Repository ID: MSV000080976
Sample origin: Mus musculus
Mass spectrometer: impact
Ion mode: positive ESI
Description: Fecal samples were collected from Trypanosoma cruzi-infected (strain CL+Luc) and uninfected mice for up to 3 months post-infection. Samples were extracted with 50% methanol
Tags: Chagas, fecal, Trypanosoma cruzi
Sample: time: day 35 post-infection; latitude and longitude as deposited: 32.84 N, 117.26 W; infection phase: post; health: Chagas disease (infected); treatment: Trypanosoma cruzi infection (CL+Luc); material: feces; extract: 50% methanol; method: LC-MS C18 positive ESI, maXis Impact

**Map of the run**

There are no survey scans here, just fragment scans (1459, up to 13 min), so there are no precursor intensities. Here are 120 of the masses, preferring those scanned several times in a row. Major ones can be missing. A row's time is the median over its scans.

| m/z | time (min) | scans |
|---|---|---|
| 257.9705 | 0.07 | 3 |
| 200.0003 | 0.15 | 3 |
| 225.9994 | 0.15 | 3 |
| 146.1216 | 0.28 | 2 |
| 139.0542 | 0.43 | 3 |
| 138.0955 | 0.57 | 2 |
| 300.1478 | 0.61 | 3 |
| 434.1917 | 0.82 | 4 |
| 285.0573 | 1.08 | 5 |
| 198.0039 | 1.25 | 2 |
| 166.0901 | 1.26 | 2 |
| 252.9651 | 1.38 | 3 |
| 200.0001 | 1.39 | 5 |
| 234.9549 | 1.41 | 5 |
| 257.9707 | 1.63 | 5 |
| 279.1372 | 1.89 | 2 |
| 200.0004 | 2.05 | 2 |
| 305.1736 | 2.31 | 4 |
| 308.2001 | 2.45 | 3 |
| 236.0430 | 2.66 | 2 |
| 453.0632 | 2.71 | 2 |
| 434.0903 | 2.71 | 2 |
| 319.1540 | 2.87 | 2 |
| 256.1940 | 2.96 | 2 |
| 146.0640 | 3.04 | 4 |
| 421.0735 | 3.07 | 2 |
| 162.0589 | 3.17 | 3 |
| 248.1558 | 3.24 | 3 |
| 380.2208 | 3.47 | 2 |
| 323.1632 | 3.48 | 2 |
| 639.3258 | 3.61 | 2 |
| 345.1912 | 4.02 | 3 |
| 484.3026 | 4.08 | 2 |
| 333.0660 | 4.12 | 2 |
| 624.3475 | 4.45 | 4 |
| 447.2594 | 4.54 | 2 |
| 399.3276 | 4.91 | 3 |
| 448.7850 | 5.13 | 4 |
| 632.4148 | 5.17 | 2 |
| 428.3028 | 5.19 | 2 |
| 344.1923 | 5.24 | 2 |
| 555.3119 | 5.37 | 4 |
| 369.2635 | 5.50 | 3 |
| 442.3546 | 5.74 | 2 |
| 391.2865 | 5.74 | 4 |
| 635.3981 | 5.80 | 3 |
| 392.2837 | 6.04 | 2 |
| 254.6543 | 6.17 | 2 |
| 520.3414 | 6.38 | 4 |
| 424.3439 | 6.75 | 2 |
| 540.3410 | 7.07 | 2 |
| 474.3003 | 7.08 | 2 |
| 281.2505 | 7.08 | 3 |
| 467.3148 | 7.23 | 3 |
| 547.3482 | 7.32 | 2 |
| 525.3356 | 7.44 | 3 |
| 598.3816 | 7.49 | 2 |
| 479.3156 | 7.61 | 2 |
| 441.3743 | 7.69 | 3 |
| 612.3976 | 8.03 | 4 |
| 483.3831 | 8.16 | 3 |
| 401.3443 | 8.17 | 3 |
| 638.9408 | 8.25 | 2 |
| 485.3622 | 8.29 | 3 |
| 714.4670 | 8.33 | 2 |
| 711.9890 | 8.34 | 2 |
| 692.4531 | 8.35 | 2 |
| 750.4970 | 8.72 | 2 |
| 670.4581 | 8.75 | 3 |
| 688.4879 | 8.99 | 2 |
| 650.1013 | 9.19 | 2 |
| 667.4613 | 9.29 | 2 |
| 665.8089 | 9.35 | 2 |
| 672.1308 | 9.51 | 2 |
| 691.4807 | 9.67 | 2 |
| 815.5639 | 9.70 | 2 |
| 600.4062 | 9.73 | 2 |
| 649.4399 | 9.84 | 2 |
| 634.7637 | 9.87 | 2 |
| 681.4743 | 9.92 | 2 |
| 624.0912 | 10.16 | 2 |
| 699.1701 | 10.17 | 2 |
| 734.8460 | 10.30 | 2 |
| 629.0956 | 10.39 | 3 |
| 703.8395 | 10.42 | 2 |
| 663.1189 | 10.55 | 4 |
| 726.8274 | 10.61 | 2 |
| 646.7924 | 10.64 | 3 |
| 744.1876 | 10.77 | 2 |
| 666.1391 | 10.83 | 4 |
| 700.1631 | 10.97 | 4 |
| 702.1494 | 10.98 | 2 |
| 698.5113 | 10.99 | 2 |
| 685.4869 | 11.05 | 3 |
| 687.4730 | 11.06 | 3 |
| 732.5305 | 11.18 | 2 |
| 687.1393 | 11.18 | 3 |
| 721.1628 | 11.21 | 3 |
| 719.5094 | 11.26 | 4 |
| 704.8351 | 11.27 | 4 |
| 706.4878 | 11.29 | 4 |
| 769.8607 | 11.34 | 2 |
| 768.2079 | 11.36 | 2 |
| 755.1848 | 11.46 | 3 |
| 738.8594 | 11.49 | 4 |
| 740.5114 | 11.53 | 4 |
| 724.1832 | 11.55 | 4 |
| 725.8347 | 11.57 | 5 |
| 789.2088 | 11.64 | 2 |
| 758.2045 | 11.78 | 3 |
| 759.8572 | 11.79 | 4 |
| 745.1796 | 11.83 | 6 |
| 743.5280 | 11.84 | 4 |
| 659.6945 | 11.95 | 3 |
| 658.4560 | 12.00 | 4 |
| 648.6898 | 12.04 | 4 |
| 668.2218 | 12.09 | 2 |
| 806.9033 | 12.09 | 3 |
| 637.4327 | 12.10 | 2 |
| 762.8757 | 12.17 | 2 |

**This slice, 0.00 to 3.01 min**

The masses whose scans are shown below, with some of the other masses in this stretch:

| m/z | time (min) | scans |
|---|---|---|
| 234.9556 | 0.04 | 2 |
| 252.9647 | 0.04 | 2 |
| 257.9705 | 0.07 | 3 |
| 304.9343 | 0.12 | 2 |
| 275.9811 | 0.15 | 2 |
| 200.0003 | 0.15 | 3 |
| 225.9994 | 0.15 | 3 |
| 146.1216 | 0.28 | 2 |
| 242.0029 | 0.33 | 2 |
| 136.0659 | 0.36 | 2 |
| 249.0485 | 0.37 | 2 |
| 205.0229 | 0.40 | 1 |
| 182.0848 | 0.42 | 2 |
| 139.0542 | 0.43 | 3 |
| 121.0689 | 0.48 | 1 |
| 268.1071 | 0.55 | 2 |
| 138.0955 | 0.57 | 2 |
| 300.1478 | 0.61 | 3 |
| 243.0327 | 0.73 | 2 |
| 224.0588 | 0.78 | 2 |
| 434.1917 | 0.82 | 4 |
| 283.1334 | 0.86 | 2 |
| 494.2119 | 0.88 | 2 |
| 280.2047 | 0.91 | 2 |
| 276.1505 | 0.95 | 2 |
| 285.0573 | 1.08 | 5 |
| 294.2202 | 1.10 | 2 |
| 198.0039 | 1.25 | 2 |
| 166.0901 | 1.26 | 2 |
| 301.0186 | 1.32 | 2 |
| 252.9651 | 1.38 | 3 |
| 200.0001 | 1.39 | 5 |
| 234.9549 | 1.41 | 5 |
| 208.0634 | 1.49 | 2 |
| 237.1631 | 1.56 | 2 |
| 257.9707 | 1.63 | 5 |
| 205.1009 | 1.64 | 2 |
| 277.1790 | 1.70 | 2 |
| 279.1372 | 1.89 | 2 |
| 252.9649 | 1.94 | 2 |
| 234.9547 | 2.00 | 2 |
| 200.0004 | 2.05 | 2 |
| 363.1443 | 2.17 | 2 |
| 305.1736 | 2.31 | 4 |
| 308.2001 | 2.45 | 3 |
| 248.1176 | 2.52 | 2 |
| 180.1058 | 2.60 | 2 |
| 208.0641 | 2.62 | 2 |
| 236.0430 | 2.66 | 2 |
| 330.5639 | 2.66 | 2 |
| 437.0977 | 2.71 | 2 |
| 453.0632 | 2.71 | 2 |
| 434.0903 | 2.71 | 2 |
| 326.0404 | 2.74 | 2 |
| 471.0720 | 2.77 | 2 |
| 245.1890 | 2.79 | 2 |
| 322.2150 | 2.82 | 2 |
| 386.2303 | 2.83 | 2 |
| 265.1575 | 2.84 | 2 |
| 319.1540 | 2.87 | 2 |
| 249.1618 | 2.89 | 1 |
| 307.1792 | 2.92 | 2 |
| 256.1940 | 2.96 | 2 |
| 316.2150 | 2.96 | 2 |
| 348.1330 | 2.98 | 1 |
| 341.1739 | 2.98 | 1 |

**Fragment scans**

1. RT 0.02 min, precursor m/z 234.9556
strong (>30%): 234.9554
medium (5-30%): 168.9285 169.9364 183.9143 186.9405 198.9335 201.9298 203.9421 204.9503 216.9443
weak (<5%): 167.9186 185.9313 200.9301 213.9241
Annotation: Reads as inorganic or metal-containing ion.

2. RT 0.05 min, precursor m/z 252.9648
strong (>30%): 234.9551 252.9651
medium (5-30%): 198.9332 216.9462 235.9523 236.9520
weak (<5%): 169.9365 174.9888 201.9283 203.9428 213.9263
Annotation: Reads as inorganic or metal-containing ion.

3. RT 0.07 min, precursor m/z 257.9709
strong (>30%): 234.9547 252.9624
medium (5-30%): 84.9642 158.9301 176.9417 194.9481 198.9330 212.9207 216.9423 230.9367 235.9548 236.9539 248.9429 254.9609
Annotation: Reads as inorganic or metal-containing ion.

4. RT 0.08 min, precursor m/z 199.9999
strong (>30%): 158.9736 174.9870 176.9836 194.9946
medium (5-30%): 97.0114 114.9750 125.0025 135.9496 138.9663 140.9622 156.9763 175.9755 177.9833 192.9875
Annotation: Reads as inorganic or metal-containing ion.

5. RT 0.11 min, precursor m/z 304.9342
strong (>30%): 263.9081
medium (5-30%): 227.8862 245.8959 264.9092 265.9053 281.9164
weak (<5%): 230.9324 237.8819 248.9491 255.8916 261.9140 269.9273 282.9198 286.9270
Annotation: Reads as inorganic or metal-containing ion.

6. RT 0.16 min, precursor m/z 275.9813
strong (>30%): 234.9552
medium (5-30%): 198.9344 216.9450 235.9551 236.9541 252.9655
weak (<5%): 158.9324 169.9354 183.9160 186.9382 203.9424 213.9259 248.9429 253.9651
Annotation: Reads as inorganic or metal-containing ion.

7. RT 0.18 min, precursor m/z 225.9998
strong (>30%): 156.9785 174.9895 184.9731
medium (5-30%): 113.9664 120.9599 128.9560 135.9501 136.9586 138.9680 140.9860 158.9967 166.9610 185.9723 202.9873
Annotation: Reads as inorganic or metal-containing ion.

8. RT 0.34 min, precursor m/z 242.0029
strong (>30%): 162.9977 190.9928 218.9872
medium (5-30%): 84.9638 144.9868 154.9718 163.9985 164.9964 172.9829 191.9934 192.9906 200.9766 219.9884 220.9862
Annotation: Reads as inorganic or metal-containing ion.

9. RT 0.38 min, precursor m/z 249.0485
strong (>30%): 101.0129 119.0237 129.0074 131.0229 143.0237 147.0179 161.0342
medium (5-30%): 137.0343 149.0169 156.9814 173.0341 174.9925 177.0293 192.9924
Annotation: Probably not a sample metabolite as such: calcium adduct ion, CaC11H14N2Cl+.

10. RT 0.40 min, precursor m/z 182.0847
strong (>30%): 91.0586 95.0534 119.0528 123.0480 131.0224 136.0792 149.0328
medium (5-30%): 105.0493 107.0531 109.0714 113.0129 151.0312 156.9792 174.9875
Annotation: Candidate ion formulas, none certain: C6H16NO3S+ 0.41. Neutral losses: CH2O2 to 136.0792, C2H5NO2 to 107.0531.

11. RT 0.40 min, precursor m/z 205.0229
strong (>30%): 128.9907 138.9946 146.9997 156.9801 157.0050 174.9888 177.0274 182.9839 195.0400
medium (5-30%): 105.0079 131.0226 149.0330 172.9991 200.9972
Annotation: Probably not a sample metabolite as such: iron adduct ion, FeC6H15NOS+.

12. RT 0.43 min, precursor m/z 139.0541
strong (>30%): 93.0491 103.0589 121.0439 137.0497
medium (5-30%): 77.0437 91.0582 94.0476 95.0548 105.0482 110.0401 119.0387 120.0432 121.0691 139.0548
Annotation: Neutral losses: H2O to 121.0439, CH2O2 to 93.0491.

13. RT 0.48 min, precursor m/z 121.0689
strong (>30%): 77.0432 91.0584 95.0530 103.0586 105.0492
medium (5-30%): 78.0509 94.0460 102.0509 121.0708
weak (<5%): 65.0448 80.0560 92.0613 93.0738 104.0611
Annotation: Best ion formula, uncertain: C5H13OS+. A better scan would help confirm this.
Annotated peaks: 77.0432 C3H9S+ | 91.0584 C4H11S+ | 103.0586 C5H11S+

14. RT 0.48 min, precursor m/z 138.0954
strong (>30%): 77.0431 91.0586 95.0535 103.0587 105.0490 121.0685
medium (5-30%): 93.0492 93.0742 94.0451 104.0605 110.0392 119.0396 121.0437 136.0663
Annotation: Best ion formula, uncertain: C5H16NOS+. Another ion of the same compound would help confirm this.
Annotated peaks: 77.0431 C3H9S+ | 91.0586 C4H11S+ | 103.0587 C5H11S+ | 121.0685 C5H13OS+

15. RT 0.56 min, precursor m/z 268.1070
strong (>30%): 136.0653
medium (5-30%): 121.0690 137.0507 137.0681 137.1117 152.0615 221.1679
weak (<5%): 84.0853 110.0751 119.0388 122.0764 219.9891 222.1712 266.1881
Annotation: The ion is C10H14N5O4+. A better scan would help confirm this. Much of the strong signal is not assigned to this ion.

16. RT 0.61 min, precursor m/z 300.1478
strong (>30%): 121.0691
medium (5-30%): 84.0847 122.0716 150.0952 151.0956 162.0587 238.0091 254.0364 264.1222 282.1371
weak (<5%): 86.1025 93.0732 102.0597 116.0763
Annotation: Best ion formula, uncertain: C14H22NO6+. A better scan would help confirm this. Much of the strong signal is not assigned to this ion.

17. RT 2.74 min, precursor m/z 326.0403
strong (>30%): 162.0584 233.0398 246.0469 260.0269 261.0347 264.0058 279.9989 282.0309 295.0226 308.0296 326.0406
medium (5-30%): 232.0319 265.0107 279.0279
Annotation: The ion is C11H12N5O3S2+.
Annotated peaks: 246.0469 C10H8N5OS+ | 308.0296 C11H10N5O2S2+ | 326.0406 precursor

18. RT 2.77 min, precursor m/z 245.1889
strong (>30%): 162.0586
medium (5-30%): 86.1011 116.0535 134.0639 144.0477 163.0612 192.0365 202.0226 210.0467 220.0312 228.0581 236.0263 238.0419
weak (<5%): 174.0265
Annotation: The ion is C12H25N2O3+. A better scan would help confirm this. Much of the strong signal is not assigned to this ion.

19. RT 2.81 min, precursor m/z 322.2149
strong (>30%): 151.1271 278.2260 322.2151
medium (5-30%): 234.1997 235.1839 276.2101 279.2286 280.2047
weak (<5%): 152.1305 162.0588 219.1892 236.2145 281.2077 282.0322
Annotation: Neutral losses: C2H2O to 280.2047, CO2 to 278.2260, CH2O2 to 276.2101.

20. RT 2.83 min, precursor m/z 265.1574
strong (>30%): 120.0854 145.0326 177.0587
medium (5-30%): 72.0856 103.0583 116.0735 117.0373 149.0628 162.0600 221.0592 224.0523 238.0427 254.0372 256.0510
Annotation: Ion C14H21N2O3+, likely [M+H]+ of C14H20N2O3; structure open. Much of the strong signal is not assigned to this ion.

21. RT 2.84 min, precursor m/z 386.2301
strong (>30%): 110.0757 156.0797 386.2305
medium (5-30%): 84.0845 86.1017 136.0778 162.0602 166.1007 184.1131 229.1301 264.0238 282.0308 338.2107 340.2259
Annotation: Best ion formula, uncertain: C18H32N3O6+. A better scan would help confirm this.

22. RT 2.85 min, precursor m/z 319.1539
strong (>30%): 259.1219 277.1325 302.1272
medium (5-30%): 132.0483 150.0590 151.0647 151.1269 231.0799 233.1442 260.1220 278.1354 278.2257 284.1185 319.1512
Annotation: Best ion formula, uncertain: C14H19N6O3+. A better scan would help confirm this.
Annotated peaks: 259.1219 C13H15N4O2+ | 277.1325 C13H17N4O3+ | 302.1272 C14H16N5O3+ | 319.1512 precursor

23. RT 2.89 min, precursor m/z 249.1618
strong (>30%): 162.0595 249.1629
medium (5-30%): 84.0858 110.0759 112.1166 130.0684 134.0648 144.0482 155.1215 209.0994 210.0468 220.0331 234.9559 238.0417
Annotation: Not annotated.

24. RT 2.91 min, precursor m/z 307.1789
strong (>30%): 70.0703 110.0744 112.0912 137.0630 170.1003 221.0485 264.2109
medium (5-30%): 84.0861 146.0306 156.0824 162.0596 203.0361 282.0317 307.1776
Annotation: Not annotated.

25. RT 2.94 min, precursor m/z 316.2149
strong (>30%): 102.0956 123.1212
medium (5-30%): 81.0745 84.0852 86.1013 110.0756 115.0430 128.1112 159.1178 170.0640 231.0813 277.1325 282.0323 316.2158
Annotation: The ion is C16H30NO5+. A better scan would help confirm this. Much of the strong signal is not assigned to this ion.

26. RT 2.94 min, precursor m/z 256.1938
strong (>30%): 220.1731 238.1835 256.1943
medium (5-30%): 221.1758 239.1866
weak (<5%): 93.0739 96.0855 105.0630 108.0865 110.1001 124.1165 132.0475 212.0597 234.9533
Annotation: Ion C14H26NO3+, likely [M+H]+ of C14H25NO3; structure open. A better scan would help confirm this.
Annotated peaks: 238.1835 C14H24NO2+ | 256.1943 precursor

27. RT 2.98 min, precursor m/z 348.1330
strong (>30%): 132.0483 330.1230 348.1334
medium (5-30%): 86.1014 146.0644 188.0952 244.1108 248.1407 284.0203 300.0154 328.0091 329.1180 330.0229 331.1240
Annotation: Neutral losses: H2O to 330.1230.

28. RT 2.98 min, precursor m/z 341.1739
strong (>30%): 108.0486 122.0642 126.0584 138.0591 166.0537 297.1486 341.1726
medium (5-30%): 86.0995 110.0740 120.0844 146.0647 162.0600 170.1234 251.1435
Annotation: Reads as metal adduct ion.

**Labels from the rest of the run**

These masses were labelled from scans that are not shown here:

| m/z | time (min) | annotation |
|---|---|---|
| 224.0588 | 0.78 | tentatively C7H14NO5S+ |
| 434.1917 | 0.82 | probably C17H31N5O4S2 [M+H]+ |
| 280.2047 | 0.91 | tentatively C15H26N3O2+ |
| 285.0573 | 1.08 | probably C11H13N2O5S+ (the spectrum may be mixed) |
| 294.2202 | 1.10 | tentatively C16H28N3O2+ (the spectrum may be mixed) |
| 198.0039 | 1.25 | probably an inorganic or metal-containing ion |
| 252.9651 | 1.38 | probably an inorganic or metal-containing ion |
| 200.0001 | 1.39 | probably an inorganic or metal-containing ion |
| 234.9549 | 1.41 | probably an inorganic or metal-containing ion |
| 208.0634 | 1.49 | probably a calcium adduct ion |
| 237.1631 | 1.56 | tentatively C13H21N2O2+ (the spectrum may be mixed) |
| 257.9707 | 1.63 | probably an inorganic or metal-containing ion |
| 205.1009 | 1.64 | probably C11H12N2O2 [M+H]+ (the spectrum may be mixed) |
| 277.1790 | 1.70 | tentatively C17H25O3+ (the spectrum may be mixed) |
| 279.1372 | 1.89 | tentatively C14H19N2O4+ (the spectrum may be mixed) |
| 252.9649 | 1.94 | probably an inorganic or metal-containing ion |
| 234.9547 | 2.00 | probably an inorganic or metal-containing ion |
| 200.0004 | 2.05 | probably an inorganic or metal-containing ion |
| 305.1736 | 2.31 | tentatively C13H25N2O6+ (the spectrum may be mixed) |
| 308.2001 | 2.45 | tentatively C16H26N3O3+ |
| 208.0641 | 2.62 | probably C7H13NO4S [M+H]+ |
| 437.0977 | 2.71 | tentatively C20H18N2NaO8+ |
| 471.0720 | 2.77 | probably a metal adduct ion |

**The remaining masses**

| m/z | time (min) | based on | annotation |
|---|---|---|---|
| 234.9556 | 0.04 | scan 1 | probably an inorganic or metal-containing ion |
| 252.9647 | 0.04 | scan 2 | probably an inorganic or metal-containing ion |
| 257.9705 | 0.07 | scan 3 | probably an inorganic or metal-containing ion |
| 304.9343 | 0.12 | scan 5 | probably an inorganic or metal-containing ion |
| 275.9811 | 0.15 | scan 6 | probably an inorganic or metal-containing ion |
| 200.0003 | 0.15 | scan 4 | probably an inorganic or metal-containing ion |
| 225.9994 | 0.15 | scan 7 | probably an inorganic or metal-containing ion |
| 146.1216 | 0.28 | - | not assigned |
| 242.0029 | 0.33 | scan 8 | probably an inorganic or metal-containing ion |
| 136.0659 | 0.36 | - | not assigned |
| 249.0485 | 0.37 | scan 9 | probably a calcium adduct ion |
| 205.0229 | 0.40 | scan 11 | probably an iron adduct ion |
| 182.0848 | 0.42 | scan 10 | not assigned |
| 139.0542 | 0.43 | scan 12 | not assigned |
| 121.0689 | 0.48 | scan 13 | tentatively C5H13OS+ |
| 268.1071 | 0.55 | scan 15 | probably C10H14N5O4+ (the spectrum may be mixed) |
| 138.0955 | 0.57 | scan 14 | tentatively C5H16NOS+ |
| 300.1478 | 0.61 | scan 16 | tentatively C14H22NO6+ (the spectrum may be mixed) |
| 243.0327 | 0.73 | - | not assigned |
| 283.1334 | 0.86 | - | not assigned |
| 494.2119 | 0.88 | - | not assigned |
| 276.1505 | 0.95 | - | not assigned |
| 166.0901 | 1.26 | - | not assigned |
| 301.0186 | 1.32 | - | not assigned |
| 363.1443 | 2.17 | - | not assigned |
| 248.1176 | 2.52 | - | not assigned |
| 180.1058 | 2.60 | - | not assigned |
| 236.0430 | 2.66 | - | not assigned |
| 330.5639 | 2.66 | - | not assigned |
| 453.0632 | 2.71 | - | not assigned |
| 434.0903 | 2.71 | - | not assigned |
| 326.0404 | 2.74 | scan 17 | C11H12N5O3S2+ |
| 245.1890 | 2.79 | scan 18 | probably C12H25N2O3+ (the spectrum may be mixed) |
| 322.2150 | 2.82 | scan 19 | not assigned |
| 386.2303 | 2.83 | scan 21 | tentatively C18H32N3O6+ |
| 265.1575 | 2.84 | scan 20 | probably C14H20N2O3 [M+H]+ (the spectrum may be mixed) |
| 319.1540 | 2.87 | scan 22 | tentatively C14H19N6O3+ |
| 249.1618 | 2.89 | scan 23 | not assigned |
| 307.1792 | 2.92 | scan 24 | not assigned |
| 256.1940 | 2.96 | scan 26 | probably C14H25NO3 [M+H]+ |
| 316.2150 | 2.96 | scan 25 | probably C16H30NO5+ (the spectrum may be mixed) |
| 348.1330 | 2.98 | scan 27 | not assigned |
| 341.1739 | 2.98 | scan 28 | probably a metal adduct ion |